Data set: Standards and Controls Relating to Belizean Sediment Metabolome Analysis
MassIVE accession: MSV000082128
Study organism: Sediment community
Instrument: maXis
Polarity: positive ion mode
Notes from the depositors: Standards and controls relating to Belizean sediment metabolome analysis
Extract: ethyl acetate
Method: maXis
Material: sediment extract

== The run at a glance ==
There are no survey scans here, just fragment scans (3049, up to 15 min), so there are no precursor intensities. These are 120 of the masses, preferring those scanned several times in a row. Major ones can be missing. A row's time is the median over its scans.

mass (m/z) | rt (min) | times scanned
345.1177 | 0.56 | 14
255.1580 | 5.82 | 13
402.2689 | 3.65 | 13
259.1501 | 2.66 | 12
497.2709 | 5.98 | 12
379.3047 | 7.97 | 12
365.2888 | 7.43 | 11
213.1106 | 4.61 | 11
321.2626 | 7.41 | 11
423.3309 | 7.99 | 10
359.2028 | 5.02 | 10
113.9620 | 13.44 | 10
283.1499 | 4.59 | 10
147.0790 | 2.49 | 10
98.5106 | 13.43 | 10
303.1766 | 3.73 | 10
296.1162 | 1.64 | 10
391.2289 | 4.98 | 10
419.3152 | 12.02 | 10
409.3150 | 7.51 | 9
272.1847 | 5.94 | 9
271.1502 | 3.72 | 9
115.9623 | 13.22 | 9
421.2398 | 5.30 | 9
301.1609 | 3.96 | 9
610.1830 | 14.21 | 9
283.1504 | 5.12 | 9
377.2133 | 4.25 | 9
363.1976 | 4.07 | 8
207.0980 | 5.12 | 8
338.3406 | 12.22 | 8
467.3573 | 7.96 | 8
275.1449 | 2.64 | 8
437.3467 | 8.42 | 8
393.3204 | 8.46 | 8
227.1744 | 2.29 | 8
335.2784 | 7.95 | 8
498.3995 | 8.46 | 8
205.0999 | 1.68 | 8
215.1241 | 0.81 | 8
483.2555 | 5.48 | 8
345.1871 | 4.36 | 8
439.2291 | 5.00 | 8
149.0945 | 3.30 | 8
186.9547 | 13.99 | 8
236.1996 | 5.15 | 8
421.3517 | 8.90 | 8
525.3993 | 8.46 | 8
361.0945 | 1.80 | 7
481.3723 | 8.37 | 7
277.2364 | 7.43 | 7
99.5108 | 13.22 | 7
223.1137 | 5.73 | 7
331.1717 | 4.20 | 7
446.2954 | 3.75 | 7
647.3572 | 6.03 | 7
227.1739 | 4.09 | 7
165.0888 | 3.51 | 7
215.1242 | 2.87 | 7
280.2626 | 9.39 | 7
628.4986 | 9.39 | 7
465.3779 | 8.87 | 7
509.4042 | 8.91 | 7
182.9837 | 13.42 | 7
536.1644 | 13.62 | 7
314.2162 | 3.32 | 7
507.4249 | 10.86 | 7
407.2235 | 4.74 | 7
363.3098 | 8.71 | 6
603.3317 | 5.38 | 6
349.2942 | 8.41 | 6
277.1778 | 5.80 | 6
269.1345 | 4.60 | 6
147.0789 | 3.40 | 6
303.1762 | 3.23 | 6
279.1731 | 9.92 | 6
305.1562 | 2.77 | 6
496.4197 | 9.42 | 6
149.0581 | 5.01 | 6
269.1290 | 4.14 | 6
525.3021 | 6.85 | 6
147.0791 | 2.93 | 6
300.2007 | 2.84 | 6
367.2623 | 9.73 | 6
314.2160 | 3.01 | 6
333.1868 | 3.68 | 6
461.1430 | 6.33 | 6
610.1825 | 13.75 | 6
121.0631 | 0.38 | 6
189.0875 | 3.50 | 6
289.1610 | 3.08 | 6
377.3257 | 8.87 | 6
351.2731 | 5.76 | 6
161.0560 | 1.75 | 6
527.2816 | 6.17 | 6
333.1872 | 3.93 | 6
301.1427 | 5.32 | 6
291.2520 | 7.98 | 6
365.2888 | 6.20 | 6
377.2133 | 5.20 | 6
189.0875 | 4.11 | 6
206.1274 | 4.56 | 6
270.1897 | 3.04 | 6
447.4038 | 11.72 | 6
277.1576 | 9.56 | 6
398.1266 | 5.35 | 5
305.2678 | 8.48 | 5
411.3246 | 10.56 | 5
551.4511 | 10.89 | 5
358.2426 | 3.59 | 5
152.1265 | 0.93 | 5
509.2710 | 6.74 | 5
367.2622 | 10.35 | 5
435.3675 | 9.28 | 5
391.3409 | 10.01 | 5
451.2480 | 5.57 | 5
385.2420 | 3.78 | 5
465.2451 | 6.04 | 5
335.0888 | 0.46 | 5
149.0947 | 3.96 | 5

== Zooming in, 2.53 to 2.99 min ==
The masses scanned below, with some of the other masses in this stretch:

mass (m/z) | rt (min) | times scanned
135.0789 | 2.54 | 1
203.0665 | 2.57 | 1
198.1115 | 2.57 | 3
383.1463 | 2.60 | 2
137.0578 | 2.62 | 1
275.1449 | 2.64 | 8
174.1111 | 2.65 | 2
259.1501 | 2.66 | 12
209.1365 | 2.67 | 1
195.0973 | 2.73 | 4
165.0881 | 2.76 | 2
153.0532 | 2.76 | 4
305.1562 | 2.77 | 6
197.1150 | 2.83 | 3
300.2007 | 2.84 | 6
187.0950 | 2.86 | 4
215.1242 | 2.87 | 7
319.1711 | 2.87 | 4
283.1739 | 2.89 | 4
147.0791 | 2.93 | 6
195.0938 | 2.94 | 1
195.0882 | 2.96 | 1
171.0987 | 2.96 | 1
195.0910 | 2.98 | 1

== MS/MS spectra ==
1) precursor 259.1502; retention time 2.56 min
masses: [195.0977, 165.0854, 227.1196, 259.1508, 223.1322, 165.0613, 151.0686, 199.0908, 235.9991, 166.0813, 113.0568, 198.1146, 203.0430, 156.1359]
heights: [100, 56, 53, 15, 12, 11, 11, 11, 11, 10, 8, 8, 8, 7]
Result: Best ion formula, uncertain: C9H19N6O3+. Confidence 0.65.
Candidates for C9H18N6O3 [M+H]+, with the chance of each:
- COCNc1nc(N)nc(N(COC)COC)n1 (20%)
- CON(C)c1nc(N(C)OC)nc(N(C)OC)n1 (5%)
- none of these (75%)
Annotated peaks:
- 259.1508 C9H19N6O3+ precursor
- 195.0977 C7H11N6O+

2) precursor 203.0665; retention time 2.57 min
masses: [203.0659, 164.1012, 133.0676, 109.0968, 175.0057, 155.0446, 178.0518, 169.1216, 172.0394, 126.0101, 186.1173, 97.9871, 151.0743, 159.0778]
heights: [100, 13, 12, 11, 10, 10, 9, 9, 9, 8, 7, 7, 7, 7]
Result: Best ion formula, uncertain: C10H12NaO3+. Another ion of the same compound would help confirm this.

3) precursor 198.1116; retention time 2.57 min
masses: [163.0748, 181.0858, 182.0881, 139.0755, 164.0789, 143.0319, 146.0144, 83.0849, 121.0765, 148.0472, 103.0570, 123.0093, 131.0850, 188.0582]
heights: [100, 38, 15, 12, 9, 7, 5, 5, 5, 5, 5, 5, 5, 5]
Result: Best ion formula, uncertain: C10H16NO3+. Confidence 0.76.
Annotated peaks:
- 163.0748 C10H11O2+ loss of H2O + NH3
- 83.0849 C6H11+ loss of C4H5NO3

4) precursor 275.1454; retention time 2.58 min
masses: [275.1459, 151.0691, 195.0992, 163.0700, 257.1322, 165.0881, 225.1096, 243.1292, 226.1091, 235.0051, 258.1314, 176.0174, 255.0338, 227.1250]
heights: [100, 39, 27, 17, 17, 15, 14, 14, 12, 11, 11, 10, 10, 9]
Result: Formula: undetermined. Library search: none.

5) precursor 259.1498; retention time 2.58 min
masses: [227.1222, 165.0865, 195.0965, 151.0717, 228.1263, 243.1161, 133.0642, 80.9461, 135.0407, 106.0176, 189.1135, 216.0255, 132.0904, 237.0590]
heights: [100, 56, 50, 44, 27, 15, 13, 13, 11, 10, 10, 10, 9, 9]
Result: Best ion formula, uncertain: C9H19N6O3+. A better scan would help confirm this. Much of the strong signal is not assigned to this ion.

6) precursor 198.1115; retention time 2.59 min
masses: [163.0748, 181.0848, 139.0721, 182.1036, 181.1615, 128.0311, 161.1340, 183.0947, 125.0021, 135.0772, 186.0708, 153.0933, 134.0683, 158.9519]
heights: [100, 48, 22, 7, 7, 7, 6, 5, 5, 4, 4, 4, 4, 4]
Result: Best ion formula, uncertain: C10H16NO3+. Confidence 0.89.
Annotated peaks:
- 181.0848 C10H13O3+ loss of NH3
- 163.0748 C10H11O2+ loss of H2O + NH3

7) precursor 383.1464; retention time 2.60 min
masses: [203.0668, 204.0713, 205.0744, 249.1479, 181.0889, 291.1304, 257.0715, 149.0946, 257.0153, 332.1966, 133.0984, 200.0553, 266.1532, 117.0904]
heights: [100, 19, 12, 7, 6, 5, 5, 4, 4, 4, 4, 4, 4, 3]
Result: Best ion formula, uncertain: C20H24NaO6+. Confidence 0.81.
Annotated peaks:
- 203.0668 C10H12NaO3+ loss of C10H12O3
- 149.0946 C10H13O+

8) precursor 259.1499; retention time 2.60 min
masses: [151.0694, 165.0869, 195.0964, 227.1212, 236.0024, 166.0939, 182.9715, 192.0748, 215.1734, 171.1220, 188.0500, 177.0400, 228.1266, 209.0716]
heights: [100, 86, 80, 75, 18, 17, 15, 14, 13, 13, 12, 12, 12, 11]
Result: Best ion formula, uncertain: C9H19N6O3+. A better scan would help confirm this.

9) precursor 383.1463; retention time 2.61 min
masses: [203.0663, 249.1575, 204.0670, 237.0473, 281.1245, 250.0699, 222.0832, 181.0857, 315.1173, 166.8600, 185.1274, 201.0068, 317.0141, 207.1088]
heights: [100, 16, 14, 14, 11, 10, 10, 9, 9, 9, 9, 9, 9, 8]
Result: Best ion formula, uncertain: C20H24NaO6+. A better scan would help confirm this. Confidence 0.79.
Annotated peaks:
- 315.1173 C16H20NaO5+ loss of C4H4O
- 203.0663 C10H12NaO3+ loss of C10H12O3

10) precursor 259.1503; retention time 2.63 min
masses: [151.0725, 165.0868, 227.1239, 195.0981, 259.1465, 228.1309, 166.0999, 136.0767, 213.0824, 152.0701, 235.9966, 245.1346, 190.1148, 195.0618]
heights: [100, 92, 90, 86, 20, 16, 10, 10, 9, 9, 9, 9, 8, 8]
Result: Likely formula C9H18N6O3 ([M+H]+, ion C9H19N6O3+). Confidence 0.83.
Candidates for C9H18N6O3 [M+H]+, with the chance of each:
- CON(C)c1nc(N(C)OC)nc(N(C)OC)n1 (9%)
- COCN(C)c1nc(N)nc(N(CO)COC)n1 (8%)
- COCNc1nc(N)nc(N(COC)COC)n1 (8%)
- COCNc1nc(NCOC)nc(N(C)OC)n1 (5%)
- COCNc1nc(NCOC)nc(NCOC)n1 (4%)
- none of these (66%)
Annotated peaks:
- 259.1465 C9H19N6O3+ precursor
- 245.1346 C8H17N6O3+ loss of CH2
- 228.1309 C8H16N6O2+•
- 227.1239 C8H15N6O2+ loss of CH4O
- 195.0981 C7H11N6O+
- 165.0868 C6H9N6+
- 151.0725 C7H9N3O+•

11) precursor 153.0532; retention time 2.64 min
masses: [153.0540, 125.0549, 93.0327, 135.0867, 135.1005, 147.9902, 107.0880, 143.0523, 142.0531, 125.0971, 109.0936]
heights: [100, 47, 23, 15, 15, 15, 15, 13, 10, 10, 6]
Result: Precursor loses C2H4O2 to 93.0327. By mass alone: 93.0327 C6H5O+. Formula: undetermined. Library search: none.

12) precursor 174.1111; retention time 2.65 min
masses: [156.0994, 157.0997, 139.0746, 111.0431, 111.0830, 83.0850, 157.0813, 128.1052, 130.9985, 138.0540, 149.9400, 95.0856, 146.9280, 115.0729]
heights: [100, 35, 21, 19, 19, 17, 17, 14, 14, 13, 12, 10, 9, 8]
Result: Precursor loses H2O to 156.0994, H2O + NH3 to 139.0746, CH2O2 to 128.1052. By mass alone: 83.0850 C6H11+. Formula: undetermined. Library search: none.

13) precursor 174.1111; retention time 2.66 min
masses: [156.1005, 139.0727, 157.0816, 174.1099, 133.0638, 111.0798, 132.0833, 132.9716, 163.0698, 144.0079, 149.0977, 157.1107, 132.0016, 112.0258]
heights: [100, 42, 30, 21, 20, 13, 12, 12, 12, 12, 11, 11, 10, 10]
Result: Precursor loses H2O to 156.1005, H2O + NH3 to 139.0727. By mass alone: 111.0798 C7H11O+. Formula: undetermined. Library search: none.

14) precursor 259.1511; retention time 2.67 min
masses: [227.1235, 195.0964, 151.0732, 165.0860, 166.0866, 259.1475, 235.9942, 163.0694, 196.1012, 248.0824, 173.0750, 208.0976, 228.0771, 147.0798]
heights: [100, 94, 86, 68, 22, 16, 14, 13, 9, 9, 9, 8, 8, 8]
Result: Best ion formula, uncertain: C9H19N6O3+. A better scan would help confirm this.

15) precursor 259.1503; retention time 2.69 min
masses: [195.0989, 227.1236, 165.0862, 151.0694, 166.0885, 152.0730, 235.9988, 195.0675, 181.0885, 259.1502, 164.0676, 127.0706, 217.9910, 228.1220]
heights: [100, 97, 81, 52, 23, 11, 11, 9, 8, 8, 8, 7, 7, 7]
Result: Likely formula C9H18N6O3 ([M+H]+, ion C9H19N6O3+).

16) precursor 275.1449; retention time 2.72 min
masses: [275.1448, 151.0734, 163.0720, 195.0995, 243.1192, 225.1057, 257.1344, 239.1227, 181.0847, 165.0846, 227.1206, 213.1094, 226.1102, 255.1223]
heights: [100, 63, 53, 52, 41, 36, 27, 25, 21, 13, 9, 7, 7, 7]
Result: Best ion formula, uncertain: C9H19N6O4+.

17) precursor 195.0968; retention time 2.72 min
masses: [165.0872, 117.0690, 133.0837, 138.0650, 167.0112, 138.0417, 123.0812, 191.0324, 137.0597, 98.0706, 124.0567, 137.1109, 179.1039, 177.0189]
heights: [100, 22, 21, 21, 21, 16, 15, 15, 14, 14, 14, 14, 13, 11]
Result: By mass alone: 138.0650 C6H8N3O+, 98.0706 C4H8N3+. Formula: undetermined. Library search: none.

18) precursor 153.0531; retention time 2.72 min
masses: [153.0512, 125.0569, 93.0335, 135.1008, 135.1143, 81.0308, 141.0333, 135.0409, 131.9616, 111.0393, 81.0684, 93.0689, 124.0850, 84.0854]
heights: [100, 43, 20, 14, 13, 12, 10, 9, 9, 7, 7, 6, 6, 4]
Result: Precursor loses H2O to 135.0409, CO to 125.0569. By mass alone: 93.0689 C7H9+, 93.0335 C6H5O+. Formula: undetermined. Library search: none.

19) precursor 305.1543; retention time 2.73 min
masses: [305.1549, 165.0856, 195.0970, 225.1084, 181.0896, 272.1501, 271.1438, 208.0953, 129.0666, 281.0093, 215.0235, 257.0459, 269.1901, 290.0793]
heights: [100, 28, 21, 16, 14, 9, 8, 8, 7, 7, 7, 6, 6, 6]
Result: Formula: undetermined. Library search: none.

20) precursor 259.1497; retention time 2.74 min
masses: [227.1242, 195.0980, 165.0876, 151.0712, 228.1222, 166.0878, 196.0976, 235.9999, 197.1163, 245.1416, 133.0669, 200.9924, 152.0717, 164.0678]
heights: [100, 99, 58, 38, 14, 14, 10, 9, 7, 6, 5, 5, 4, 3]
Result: Likely formula C9H18N6O3 ([M+H]+, ion C9H19N6O3+). A better scan would help confirm this. Confidence 0.75.
Annotated peaks:
- 227.1242 C8H15N6O2+ loss of CH4O
- 195.0980 C7H11N6O+
- 165.0876 C6H9N6+

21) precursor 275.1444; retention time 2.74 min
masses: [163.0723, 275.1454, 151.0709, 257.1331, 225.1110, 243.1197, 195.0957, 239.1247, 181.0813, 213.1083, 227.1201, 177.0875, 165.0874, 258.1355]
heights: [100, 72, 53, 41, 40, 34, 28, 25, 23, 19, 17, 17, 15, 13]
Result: Precursor loses H2O to 257.1331. Formula: undetermined. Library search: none.

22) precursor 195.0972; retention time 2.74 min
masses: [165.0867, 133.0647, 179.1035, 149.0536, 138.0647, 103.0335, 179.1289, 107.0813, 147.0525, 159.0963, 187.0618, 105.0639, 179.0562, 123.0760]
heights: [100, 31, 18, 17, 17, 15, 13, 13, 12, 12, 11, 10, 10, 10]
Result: Precursor loses CH2O to 165.0867, C2H6O to 149.0536. By mass alone: 138.0647 C6H8N3O+. Formula: undetermined. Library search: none.

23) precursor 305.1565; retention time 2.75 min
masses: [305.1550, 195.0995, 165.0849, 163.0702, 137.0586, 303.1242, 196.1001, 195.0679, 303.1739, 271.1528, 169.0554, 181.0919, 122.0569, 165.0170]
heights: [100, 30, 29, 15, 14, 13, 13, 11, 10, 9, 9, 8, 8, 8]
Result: The ion is C12H26NaO7+. Another ion of the same compound would help confirm this.

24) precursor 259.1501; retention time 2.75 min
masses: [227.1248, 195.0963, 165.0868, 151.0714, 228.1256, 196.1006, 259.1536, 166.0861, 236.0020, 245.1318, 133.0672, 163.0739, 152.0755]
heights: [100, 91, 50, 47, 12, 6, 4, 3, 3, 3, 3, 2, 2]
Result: Best ion formula, uncertain: C9H19N6O3+. A better scan would help confirm this.

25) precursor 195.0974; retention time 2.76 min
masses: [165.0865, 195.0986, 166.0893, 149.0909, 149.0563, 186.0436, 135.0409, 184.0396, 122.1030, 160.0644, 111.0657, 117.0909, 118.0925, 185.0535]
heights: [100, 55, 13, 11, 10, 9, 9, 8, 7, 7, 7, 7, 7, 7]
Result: Precursor loses CH2O to 165.0865, CH2O2 to 149.0909. By mass alone: 149.0909 C5H13N2O3+, 111.0657 C4H7N4+. Tentative formulas, best first: C6H15N2O5+ 0.08. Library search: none.

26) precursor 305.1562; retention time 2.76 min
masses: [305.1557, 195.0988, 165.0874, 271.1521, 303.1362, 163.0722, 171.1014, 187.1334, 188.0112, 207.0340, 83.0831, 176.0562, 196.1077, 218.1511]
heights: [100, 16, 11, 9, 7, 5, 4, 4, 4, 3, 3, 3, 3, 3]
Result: The ion is C12H26NaO7+. Another ion of the same compound would help confirm this.

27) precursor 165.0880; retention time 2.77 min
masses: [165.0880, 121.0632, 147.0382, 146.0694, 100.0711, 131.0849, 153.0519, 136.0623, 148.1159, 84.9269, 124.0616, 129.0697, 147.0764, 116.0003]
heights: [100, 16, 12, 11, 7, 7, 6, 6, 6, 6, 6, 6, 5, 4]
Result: Best ion formula, uncertain: C8H14NaO2+.

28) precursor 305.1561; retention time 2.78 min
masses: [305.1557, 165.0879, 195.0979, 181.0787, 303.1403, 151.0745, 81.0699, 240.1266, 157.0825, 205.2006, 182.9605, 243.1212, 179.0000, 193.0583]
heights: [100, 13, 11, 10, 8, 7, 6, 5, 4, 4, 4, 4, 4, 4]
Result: The ion is C12H26NaO7+. Another ion of the same compound would help confirm this.

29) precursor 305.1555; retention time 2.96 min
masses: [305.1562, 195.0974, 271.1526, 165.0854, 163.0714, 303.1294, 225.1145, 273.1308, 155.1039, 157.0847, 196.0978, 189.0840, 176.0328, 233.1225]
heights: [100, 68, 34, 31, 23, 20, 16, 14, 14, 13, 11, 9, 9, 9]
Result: Best ion formula, uncertain: C12H26NaO7+. Another ion of the same compound would help confirm this.

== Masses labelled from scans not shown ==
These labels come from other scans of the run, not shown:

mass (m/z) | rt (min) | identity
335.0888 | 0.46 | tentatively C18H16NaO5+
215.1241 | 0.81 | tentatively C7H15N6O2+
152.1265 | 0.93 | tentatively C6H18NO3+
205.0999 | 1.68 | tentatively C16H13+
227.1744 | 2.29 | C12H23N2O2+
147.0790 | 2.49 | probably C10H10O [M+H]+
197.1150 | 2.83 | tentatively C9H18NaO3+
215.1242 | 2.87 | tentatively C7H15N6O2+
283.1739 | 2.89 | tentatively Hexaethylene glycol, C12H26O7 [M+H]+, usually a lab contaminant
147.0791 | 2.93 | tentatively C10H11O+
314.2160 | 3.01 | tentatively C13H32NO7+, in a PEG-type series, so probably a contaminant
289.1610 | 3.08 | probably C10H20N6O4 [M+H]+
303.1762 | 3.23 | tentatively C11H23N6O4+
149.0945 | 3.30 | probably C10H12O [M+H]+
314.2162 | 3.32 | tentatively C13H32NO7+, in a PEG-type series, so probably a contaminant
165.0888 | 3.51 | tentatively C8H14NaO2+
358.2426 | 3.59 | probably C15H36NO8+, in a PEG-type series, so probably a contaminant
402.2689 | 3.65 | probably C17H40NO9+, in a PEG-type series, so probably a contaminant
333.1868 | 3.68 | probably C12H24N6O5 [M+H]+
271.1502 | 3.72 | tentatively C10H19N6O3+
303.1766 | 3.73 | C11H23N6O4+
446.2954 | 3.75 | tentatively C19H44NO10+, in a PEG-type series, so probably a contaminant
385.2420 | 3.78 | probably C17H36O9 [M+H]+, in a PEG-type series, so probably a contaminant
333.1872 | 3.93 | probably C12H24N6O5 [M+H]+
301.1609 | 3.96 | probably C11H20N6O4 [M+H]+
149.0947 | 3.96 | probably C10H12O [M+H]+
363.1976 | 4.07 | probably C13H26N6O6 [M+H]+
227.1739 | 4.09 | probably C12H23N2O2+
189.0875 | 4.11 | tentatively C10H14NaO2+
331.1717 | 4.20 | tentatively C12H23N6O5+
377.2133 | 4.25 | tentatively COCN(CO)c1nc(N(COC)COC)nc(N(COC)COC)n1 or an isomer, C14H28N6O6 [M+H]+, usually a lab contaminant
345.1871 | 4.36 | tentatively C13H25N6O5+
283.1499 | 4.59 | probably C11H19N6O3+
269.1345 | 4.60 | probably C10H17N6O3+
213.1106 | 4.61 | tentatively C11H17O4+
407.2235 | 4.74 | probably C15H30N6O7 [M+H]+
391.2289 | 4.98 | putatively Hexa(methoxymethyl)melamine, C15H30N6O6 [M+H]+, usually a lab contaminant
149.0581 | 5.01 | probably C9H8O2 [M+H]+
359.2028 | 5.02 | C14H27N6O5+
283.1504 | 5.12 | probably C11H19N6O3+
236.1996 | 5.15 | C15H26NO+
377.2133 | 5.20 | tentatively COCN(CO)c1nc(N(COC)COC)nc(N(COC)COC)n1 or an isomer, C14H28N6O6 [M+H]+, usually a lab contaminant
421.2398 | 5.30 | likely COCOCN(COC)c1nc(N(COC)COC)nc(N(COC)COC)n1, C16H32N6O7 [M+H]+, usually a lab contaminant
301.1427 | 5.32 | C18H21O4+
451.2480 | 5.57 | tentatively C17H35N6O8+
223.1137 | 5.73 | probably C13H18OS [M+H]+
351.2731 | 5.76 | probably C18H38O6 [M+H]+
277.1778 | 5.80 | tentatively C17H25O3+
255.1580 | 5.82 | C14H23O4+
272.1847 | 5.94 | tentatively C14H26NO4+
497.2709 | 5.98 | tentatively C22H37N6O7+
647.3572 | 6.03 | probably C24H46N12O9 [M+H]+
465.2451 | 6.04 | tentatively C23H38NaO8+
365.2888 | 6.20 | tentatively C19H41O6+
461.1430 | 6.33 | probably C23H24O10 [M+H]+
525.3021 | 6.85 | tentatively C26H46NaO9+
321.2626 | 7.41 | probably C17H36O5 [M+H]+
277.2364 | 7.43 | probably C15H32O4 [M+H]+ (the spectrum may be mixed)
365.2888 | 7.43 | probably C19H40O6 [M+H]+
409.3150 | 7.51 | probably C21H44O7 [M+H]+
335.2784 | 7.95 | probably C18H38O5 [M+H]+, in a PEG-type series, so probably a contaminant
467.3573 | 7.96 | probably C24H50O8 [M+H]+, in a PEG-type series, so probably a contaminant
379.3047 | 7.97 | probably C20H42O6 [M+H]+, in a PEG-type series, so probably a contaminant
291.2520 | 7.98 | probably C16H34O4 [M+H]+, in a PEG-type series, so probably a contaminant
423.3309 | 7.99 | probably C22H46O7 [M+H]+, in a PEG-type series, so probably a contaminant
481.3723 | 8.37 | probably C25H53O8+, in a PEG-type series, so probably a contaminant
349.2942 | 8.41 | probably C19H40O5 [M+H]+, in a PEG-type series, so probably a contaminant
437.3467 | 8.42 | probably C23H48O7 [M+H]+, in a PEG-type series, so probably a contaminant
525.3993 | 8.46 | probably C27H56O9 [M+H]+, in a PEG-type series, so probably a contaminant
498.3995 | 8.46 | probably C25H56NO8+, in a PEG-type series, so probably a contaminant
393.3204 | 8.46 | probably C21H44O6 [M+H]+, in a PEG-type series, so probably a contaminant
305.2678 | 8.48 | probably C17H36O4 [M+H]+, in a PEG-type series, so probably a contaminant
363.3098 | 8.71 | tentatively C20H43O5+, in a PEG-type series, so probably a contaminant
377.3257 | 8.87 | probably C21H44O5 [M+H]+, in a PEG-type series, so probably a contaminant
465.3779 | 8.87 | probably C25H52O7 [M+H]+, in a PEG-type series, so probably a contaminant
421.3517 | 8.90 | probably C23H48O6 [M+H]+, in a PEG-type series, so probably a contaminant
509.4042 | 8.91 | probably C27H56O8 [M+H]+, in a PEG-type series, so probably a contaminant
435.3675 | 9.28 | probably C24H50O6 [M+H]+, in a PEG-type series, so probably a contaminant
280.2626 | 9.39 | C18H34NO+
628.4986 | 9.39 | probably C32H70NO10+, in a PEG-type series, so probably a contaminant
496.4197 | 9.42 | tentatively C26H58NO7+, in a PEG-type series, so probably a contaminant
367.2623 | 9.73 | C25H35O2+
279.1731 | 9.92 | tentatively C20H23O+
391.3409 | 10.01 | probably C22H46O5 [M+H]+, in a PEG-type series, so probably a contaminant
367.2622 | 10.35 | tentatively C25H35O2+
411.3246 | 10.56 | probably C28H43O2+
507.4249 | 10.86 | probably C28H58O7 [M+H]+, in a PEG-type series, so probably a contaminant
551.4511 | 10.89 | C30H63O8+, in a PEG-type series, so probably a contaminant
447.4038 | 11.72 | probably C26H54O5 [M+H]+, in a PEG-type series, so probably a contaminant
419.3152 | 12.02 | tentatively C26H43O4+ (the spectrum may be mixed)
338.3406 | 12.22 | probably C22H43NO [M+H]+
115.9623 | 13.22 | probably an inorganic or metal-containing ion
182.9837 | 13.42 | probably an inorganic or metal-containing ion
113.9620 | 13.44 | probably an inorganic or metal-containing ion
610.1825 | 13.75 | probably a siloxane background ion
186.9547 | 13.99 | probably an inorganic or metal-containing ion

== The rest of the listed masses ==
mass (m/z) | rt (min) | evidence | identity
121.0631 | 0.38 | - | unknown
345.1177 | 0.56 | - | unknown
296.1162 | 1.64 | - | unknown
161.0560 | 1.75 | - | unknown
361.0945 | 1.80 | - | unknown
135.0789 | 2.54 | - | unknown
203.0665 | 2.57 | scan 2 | tentatively C10H12NaO3+
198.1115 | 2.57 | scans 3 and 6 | tentatively C10H16NO3+
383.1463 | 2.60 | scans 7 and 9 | tentatively C20H24NaO6+
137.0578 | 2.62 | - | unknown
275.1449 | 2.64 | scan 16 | tentatively C9H19N6O4+
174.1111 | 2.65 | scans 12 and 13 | unknown
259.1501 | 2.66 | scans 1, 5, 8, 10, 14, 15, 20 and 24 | probably C9H18N6O3 [M+H]+
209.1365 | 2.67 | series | likely a PEG-type polymer or detergent, one of a series 44.026 Da apart in neutral mass
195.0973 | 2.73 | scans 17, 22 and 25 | unknown
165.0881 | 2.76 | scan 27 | tentatively C8H14NaO2+
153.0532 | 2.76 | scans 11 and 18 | unknown
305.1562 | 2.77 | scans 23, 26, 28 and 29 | probably C12H26NaO7+
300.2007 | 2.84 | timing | probably [M+NH4]+ of the molecule that gives 283.1739 (tentatively Hexaethylene glycol), usually a lab contaminant
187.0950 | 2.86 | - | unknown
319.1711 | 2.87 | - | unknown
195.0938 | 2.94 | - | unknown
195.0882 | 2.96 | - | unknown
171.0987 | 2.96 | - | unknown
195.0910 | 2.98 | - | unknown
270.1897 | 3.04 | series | likely a PEG-type polymer or detergent, one of a series 44.026 Da apart in neutral mass
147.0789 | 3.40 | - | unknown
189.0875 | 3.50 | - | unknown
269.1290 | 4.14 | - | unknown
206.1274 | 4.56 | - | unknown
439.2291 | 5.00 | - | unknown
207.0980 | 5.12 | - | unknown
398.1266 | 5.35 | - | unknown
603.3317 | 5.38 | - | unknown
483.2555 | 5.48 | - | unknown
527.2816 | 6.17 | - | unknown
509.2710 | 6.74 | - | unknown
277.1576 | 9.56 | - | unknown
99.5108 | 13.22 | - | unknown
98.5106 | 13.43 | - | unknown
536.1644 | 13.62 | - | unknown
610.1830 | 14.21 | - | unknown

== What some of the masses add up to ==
- At 2.89 min, 2 masses probably come from one molecule, tentatively Hexaethylene glycol (C12H26O7), usually a lab contaminant: 283.1739 [M+H]+ and 300.2007 [M+NH4]+.